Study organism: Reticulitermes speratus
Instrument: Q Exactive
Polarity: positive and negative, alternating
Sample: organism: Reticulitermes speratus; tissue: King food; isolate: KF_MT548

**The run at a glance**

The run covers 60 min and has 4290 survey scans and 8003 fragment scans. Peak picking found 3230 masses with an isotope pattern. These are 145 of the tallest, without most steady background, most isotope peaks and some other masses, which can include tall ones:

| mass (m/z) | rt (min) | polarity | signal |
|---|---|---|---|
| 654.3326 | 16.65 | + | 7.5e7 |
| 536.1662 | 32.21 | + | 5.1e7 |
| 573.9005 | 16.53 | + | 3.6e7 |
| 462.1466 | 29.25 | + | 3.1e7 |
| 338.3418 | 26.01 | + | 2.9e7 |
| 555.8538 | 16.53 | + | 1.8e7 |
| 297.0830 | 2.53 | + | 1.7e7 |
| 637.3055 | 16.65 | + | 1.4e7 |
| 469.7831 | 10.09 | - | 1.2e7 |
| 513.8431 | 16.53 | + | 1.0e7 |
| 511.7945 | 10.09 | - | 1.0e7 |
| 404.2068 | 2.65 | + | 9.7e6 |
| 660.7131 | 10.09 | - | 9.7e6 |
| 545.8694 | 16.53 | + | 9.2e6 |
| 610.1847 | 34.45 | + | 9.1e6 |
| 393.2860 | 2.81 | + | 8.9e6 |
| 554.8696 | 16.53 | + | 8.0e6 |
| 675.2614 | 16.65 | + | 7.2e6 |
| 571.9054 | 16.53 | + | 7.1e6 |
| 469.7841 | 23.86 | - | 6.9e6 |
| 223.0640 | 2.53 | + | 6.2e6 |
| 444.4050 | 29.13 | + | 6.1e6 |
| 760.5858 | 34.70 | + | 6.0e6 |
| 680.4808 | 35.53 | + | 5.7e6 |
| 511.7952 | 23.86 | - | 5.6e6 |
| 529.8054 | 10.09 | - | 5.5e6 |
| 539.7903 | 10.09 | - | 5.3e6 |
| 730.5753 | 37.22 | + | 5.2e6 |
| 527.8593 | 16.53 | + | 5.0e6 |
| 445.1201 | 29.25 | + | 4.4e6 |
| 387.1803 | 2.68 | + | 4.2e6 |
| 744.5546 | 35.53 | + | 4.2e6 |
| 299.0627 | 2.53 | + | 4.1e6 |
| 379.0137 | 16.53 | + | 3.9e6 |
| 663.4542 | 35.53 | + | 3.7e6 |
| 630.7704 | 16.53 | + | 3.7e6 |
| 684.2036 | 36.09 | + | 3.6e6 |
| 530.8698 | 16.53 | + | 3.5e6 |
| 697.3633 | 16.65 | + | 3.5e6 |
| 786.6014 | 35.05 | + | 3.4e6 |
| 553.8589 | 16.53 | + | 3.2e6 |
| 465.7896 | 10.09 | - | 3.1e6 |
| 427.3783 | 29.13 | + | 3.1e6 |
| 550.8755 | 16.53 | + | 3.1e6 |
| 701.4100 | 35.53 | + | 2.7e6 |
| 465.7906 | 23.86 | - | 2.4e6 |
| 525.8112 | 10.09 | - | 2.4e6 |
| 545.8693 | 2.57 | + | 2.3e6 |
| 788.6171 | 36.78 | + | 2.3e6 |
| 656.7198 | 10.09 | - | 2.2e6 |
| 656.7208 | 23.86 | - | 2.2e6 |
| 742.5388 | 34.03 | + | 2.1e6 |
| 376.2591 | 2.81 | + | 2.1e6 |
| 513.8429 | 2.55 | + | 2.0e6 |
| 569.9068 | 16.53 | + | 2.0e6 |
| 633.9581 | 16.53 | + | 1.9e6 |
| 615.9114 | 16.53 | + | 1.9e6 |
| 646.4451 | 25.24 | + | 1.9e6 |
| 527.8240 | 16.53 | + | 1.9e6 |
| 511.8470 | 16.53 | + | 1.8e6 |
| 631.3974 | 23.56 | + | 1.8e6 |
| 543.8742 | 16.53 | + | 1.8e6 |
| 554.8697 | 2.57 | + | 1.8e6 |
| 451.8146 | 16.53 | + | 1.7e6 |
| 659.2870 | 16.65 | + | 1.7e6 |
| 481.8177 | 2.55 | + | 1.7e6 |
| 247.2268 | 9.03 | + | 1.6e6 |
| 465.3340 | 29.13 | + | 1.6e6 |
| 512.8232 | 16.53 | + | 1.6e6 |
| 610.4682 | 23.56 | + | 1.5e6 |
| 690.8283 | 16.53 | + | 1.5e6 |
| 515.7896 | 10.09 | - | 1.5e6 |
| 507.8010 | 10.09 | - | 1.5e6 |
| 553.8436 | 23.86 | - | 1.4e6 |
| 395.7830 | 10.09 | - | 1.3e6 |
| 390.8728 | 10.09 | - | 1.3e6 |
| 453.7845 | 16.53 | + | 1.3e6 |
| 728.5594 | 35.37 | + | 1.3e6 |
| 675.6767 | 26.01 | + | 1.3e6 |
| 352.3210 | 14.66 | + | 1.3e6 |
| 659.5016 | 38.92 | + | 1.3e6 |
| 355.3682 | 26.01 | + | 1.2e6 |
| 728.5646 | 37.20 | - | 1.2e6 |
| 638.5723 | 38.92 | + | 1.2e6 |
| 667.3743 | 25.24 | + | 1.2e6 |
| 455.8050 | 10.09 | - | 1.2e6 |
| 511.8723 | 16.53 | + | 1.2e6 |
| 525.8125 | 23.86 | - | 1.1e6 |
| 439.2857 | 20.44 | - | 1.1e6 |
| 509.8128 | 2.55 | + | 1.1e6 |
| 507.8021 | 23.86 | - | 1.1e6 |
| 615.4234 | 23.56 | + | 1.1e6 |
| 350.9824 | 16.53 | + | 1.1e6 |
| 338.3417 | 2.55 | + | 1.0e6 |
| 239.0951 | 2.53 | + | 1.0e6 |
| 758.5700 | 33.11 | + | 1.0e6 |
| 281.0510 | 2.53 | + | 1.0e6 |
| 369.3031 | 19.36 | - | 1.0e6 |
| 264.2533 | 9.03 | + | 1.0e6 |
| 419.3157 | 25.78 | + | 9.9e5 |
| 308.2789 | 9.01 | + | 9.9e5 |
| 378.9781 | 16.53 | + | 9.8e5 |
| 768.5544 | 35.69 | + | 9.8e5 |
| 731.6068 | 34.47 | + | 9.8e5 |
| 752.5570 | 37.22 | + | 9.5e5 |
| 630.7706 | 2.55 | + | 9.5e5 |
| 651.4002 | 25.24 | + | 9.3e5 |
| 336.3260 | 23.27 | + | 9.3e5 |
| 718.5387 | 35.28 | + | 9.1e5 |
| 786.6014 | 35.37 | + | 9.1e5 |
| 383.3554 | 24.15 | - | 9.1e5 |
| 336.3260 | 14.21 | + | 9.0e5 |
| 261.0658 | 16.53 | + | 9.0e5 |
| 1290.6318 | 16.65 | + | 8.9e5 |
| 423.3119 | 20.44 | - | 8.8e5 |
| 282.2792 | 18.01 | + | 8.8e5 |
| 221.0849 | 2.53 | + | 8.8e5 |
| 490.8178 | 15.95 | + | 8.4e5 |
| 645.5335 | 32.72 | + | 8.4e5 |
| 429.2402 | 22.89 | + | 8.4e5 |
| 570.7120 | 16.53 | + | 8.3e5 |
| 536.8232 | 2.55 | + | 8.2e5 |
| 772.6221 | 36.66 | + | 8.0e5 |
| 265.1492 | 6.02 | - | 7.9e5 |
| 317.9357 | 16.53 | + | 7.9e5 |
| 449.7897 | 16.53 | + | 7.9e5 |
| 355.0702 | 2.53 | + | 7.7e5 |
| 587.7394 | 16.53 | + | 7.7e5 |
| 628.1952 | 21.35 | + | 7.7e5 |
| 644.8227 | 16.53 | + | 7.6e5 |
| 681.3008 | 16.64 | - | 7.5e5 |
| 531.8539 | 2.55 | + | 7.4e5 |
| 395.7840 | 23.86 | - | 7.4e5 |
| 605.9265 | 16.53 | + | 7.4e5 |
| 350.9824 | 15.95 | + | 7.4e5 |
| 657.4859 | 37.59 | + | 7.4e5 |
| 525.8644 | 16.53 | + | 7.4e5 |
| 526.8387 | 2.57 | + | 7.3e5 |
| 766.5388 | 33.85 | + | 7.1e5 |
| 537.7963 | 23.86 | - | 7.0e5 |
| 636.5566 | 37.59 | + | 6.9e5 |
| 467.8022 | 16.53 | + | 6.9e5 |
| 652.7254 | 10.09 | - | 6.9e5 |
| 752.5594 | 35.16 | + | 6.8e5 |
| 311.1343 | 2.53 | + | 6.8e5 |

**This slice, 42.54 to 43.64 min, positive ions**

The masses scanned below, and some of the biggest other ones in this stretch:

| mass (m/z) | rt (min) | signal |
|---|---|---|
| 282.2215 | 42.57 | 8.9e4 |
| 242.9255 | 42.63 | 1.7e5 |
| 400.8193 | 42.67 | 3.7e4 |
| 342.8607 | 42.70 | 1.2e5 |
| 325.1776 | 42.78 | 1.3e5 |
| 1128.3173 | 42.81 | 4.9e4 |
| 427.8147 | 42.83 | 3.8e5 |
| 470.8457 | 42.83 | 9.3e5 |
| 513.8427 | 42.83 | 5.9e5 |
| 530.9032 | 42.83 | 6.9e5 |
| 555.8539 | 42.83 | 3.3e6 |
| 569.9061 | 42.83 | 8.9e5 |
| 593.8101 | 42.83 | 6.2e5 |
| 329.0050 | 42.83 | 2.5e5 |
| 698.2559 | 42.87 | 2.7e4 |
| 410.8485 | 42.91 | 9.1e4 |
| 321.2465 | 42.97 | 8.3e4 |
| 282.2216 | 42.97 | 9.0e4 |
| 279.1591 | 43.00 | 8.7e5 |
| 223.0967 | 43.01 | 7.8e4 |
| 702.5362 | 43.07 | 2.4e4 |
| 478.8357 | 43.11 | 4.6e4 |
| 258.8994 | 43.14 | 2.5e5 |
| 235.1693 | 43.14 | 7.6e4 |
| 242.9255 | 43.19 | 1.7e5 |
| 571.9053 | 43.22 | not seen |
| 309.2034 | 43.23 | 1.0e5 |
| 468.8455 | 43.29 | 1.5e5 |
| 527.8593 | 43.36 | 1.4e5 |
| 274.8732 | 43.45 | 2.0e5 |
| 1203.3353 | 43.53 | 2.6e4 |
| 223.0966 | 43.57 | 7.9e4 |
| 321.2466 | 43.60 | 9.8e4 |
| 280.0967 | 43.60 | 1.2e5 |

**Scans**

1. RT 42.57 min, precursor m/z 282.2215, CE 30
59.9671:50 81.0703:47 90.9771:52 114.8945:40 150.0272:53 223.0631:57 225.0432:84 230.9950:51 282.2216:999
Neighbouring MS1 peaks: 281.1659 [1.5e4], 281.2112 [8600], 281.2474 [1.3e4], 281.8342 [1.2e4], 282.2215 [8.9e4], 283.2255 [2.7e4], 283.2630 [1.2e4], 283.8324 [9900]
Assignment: Likely siloxane background ion. This scan alone may not settle the call. Estimated probability 0.93.

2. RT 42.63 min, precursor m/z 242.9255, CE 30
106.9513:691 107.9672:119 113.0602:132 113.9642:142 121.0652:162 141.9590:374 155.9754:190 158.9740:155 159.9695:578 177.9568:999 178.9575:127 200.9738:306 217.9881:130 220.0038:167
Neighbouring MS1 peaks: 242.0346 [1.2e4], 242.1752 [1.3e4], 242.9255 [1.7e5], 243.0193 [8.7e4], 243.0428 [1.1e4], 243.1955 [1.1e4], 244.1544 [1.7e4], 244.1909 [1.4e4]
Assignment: Likely inorganic or metal-containing ion. Estimated probability 0.80.

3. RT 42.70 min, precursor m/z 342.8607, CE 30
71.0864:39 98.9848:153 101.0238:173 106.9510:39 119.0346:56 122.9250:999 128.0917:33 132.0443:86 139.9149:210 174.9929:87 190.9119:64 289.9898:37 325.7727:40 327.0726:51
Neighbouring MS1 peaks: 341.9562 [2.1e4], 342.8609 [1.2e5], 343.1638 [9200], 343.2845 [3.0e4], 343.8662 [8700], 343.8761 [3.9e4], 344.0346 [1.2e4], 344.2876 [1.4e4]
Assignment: Unknown.

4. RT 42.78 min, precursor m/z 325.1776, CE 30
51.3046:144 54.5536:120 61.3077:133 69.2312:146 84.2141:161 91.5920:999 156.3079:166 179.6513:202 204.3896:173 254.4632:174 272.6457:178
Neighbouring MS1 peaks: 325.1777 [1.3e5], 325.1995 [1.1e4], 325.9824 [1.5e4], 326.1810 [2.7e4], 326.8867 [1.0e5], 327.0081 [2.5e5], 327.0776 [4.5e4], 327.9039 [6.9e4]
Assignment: Ion formula C16H30KO4+; adduct and structure open. Another ion of the same compound would help confirm this. Much of the strong signal is not assigned to this ion.

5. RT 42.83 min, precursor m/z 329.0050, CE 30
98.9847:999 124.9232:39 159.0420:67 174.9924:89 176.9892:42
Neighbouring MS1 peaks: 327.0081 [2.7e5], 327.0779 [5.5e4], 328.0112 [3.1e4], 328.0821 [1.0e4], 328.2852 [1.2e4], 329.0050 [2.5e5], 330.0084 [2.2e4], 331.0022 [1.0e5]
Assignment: Candidate ion formulas, none certain: C7H11ClN4O7P+ 0.10.

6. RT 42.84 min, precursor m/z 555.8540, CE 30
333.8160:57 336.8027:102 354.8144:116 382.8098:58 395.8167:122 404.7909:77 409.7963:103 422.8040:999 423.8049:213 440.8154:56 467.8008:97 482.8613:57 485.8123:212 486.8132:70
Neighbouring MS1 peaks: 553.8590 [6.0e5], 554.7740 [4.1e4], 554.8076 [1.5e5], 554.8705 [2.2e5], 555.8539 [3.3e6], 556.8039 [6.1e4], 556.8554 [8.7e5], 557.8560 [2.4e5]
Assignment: Likely inorganic or metal-containing ion. Estimated probability 0.80.

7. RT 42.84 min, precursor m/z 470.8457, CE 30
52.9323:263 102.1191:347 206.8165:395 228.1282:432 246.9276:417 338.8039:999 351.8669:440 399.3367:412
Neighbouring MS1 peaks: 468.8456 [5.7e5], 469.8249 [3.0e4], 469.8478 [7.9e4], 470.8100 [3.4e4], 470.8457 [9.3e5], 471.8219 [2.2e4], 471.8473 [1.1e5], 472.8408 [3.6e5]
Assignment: Likely inorganic or metal-containing ion. Estimated probability 0.65.

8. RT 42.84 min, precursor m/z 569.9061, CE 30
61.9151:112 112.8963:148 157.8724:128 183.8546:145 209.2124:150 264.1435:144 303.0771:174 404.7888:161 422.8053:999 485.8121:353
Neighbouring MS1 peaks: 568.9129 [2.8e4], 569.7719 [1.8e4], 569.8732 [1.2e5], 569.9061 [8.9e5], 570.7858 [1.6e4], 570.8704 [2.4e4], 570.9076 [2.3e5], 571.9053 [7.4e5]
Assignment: Likely inorganic or metal-containing ion. Estimated probability 0.65.

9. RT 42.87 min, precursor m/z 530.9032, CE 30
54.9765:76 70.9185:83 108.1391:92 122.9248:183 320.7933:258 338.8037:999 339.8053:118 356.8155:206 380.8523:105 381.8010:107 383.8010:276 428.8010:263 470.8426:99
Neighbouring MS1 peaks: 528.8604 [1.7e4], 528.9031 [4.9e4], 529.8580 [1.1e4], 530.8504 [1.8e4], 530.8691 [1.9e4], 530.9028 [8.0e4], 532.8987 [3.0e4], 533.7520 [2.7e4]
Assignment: Likely inorganic or metal-containing ion. Estimated probability 0.80.

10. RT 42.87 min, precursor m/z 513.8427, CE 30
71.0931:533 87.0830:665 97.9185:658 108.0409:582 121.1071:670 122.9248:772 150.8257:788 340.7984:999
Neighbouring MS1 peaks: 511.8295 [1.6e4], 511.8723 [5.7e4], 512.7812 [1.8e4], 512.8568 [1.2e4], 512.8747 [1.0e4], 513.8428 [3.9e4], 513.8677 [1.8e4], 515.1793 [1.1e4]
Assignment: Likely inorganic or metal-containing ion. This scan alone may not settle the call. Estimated probability 0.78.

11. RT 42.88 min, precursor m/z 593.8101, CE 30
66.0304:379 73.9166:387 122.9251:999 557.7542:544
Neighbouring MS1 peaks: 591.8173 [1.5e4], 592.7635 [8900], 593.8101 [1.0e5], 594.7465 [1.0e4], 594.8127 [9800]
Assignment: Likely inorganic or metal-containing ion. Estimated probability 0.65.

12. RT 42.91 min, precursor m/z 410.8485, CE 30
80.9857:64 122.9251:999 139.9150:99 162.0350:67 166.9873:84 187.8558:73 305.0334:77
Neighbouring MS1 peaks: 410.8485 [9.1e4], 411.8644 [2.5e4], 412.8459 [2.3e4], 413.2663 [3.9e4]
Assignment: Likely inorganic or metal-containing ion. Estimated probability 0.65.

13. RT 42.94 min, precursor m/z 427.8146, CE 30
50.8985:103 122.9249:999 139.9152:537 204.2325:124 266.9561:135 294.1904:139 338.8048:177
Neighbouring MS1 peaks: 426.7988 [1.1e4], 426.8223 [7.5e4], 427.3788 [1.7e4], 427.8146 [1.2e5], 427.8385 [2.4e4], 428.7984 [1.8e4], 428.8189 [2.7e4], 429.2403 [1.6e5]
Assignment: Likely inorganic or metal-containing ion. Estimated probability 0.65.

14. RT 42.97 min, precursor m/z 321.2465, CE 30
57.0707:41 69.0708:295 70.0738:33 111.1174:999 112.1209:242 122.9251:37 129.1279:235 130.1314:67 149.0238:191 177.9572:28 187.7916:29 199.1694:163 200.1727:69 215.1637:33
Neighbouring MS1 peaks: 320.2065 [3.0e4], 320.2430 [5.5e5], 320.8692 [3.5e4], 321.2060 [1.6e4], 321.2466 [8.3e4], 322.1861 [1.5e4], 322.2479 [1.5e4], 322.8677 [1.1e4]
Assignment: C16H34NO5+; most likely C16H30O5 as [M+NH4]+. No structure assigned. The selected precursor is its M+1 isotope peak. Estimated probability 0.89.

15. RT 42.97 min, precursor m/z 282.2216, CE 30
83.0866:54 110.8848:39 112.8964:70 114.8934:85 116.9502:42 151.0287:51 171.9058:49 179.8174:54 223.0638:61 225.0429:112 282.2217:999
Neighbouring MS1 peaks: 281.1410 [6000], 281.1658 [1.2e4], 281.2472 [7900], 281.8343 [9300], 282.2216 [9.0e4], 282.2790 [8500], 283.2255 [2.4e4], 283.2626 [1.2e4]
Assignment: Likely siloxane background ion. Estimated probability 0.95.

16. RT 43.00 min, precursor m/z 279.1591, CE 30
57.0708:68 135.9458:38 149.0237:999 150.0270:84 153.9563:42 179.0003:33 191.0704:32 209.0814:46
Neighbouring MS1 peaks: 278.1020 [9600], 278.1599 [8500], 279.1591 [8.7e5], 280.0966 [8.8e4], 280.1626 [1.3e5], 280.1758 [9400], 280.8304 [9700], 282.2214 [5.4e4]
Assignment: Tentatively Dibutyl phthalate, CCCCOC(=O)c1ccccc1C(=O)OCCCC or a related isomer (C16H22O4, [M+H]+). Estimated probability 0.55. Likely class: Benzene and substituted derivatives.
Peaks:
  m/z 209.0814 C11H13O4+ (C5H10 lost)
  m/z 149.0237 C8H5O3+
  m/z 57.0708 C4H9+

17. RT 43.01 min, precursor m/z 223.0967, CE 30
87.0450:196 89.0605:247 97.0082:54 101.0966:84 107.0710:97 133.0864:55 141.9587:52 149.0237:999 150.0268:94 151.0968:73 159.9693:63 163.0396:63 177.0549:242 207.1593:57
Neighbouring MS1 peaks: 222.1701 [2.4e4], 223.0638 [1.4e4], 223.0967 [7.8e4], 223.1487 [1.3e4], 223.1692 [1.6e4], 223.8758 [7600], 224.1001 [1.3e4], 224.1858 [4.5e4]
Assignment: [M+H]+ of C12H14O4, probably Diethyl phthalate, CCOC(=O)c1ccccc1C(=O)OCC. Estimated probability 0.85. Likely class: Benzene and substituted derivatives.
Peaks:
  m/z 177.0549 C10H9O3+ (C2H6O lost)
  m/z 163.0396 C9H7O3+ (C3H8O lost)
  m/z 149.0237 C8H5O3+ (C4H10O lost)
  m/z 107.0710 C4H11O3+
  m/z 89.0605 C4H9O2+
  m/z 87.0450 C4H7O2+
Chance of each structure for C12H14O4 [M+H]+:
  Diethyl phthalate, CCOC(=O)c1ccccc1C(=O)OCC (0.85)
  none of these (0.15)

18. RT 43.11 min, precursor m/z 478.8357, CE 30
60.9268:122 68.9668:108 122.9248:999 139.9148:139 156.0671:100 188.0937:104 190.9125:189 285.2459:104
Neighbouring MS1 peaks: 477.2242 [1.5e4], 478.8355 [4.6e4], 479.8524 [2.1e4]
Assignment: Likely inorganic or metal-containing ion. Estimated probability 0.65.

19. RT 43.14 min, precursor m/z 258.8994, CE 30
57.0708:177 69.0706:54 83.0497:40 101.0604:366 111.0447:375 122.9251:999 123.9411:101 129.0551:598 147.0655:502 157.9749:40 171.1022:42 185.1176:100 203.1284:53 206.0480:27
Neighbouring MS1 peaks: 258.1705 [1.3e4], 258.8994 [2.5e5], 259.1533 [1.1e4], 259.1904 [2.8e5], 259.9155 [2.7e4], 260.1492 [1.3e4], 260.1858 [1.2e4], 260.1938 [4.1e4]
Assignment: No confident match or formula. The spectrum may be mixed.

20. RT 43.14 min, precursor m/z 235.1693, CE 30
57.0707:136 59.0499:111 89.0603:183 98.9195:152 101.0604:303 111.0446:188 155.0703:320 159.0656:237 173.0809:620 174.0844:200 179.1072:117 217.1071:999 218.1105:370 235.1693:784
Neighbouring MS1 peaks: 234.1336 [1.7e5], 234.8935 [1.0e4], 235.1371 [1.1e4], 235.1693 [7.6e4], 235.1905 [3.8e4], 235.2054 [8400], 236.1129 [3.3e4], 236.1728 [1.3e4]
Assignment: Ion formula probably C15H23O2+. The call may need more than this one scan. Much of the strong signal is not assigned to this ion.

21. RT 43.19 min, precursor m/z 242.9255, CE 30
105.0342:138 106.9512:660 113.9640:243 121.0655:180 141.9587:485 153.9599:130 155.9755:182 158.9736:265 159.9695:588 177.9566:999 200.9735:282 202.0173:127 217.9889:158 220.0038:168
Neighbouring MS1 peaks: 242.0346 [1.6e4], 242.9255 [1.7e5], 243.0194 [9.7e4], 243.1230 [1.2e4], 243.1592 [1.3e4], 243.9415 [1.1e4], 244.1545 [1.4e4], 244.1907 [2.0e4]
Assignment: Likely inorganic or metal-containing ion. Estimated probability 0.80.

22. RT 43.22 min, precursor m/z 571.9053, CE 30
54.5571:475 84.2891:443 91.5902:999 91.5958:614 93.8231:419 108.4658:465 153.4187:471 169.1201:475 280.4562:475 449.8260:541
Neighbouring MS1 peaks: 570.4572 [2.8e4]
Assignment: Likely inorganic or metal-containing ion. This scan alone may not settle the call. Estimated probability 0.78.

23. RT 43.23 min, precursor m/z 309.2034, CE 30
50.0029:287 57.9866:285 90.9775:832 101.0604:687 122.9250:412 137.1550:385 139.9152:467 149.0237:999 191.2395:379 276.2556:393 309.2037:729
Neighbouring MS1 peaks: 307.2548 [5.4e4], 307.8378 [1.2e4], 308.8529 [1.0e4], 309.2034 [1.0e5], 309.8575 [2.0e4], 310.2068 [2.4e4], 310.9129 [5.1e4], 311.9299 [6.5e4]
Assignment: Ion formula C16H30NaO4+; adduct and structure open. Another ion of the same compound would help confirm this. Much of the strong signal is not assigned to this ion.

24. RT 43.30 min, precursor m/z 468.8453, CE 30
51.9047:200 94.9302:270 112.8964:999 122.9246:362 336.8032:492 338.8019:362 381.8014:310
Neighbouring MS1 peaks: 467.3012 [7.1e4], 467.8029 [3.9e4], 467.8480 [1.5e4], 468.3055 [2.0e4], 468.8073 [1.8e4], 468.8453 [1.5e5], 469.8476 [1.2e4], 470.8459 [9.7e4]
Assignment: Likely inorganic or metal-containing ion. Estimated probability 0.65.

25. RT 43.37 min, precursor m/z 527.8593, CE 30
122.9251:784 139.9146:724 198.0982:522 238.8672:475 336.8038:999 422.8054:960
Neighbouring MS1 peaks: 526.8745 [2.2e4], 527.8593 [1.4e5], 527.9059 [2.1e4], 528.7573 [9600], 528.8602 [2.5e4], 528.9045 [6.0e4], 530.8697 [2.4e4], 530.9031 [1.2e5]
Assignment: Likely inorganic or metal-containing ion. Estimated probability 0.65.

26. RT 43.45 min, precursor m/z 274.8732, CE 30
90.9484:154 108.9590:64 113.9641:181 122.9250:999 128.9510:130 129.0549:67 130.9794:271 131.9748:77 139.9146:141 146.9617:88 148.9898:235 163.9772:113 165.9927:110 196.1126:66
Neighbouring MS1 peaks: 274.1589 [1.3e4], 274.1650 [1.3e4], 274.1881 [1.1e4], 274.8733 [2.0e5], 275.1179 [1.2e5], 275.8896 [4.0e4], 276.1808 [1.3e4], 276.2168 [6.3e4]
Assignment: Likely inorganic or metal-containing ion. Estimated probability 0.80.

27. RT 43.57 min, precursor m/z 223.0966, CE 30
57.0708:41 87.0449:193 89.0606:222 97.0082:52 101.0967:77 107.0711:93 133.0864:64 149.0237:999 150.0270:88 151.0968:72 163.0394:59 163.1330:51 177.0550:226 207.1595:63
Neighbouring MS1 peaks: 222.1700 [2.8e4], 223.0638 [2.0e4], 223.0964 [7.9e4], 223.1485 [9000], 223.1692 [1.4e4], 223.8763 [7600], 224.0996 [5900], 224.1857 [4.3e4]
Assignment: [M+H]+ of C12H14O4, probably Diethyl phthalate, CCOC(=O)c1ccccc1C(=O)OCC. Estimated probability 0.85. Likely class: Benzene and substituted derivatives.
Peaks:
  m/z 177.0550 C10H9O3+ (C2H6O lost)
  m/z 163.0394 C9H7O3+ (C3H8O lost)
  m/z 149.0237 C8H5O3+ (C4H10O lost)
  m/z 107.0711 C4H11O3+
  m/z 89.0606 C4H9O2+
  m/z 87.0449 C4H7O2+
  m/z 57.0708 C4H9+
Chance of each structure for C12H14O4 [M+H]+:
  Diethyl phthalate, CCOC(=O)c1ccccc1C(=O)OCC (0.85)
  none of these (0.15)

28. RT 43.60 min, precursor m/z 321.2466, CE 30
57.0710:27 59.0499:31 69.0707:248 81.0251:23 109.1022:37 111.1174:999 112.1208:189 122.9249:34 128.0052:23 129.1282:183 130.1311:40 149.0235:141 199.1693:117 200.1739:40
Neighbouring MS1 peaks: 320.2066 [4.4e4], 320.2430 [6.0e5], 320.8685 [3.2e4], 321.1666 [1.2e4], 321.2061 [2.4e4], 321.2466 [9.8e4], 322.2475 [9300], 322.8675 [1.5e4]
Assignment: C16H34NO5+; most likely C16H30O5 as [M+NH4]+. No structure assigned. The selected precursor is its M+1 isotope peak. Estimated probability 0.89.

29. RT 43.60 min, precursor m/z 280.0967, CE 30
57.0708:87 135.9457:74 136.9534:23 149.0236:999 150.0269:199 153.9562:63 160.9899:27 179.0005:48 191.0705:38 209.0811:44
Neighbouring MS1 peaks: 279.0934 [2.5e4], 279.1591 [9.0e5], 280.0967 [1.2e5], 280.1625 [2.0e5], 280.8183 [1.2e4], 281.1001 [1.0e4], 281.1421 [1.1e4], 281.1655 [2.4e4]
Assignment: Candidate ion formulas, none certain: C17H14NO3+ 0.44. The spectrum may be mixed.

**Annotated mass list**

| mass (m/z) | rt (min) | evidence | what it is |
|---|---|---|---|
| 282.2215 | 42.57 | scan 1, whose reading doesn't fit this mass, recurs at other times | unassigned (perhaps background, or a peak's tail) |
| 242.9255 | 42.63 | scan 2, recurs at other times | probably an inorganic or metal-containing ion (perhaps background, or a peak's tail) |
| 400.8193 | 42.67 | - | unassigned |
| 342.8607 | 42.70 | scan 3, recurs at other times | unassigned (perhaps background, or a peak's tail) |
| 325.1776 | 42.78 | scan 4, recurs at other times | probably C16H30KO4+ (the spectrum may be mixed) (perhaps background, or a peak's tail) |
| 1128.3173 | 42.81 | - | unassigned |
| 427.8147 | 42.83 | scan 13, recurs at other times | probably an inorganic or metal-containing ion (perhaps background, or a peak's tail) |
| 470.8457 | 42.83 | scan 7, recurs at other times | probably an inorganic or metal-containing ion (perhaps background, or a peak's tail) |
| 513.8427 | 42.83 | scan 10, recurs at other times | probably an inorganic or metal-containing ion (perhaps background, or a peak's tail) |
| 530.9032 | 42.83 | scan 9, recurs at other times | probably an inorganic or metal-containing ion (perhaps background, or a peak's tail) |
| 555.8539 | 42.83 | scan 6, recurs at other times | probably an inorganic or metal-containing ion (perhaps background, or a peak's tail) |
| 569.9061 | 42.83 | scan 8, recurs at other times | probably an inorganic or metal-containing ion (perhaps background, or a peak's tail) |
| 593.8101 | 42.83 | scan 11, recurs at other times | probably an inorganic or metal-containing ion (perhaps background, or a peak's tail) |
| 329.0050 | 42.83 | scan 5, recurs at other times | unassigned (perhaps background, or a peak's tail) |
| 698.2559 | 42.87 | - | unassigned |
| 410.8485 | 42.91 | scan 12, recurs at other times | probably an inorganic or metal-containing ion (perhaps background, or a peak's tail) |
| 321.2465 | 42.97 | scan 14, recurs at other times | perhaps an isotope peak of C16H34NO5+ (perhaps background, or a peak's tail) |
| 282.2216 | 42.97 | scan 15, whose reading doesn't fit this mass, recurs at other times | unassigned (perhaps background, or a peak's tail) |
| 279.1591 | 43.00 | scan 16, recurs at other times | tentatively Dibutyl phthalate or an isomer, C16H22O4 [M+H]+, usually a lab contaminant (perhaps background, or a peak's tail) |
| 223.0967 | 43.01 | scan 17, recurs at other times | likely Diethyl phthalate, C12H14O4 [M+H]+, usually a lab contaminant (perhaps background, or a peak's tail) |
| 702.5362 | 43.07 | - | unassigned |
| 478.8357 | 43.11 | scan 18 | probably an inorganic or metal-containing ion |
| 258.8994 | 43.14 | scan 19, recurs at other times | unassigned (perhaps background, or a peak's tail) |
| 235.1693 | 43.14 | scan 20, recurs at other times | tentatively C15H23O2+ (the spectrum may be mixed) (perhaps background, or a peak's tail) |
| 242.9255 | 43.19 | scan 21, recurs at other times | probably an inorganic or metal-containing ion (perhaps background, or a peak's tail) |
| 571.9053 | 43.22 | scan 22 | probably an inorganic or metal-containing ion (not in the survey scan, so doubtful) |
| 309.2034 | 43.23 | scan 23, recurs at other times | probably C16H30NaO4+ (the spectrum may be mixed) (perhaps background, or a peak's tail) |
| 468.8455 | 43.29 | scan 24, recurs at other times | probably an inorganic or metal-containing ion (perhaps background, or a peak's tail) |
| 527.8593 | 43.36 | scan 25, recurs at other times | probably an inorganic or metal-containing ion (perhaps background, or a peak's tail) |
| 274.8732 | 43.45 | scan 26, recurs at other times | probably an inorganic or metal-containing ion (perhaps background, or a peak's tail) |
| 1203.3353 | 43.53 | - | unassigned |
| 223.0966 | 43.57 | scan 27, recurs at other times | likely Diethyl phthalate, C12H14O4 [M+H]+, usually a lab contaminant (perhaps background, or a peak's tail) |
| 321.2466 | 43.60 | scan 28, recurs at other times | perhaps an isotope peak of C16H34NO5+ (perhaps background, or a peak's tail) |
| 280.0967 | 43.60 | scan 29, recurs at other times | unassigned (perhaps background, or a peak's tail) |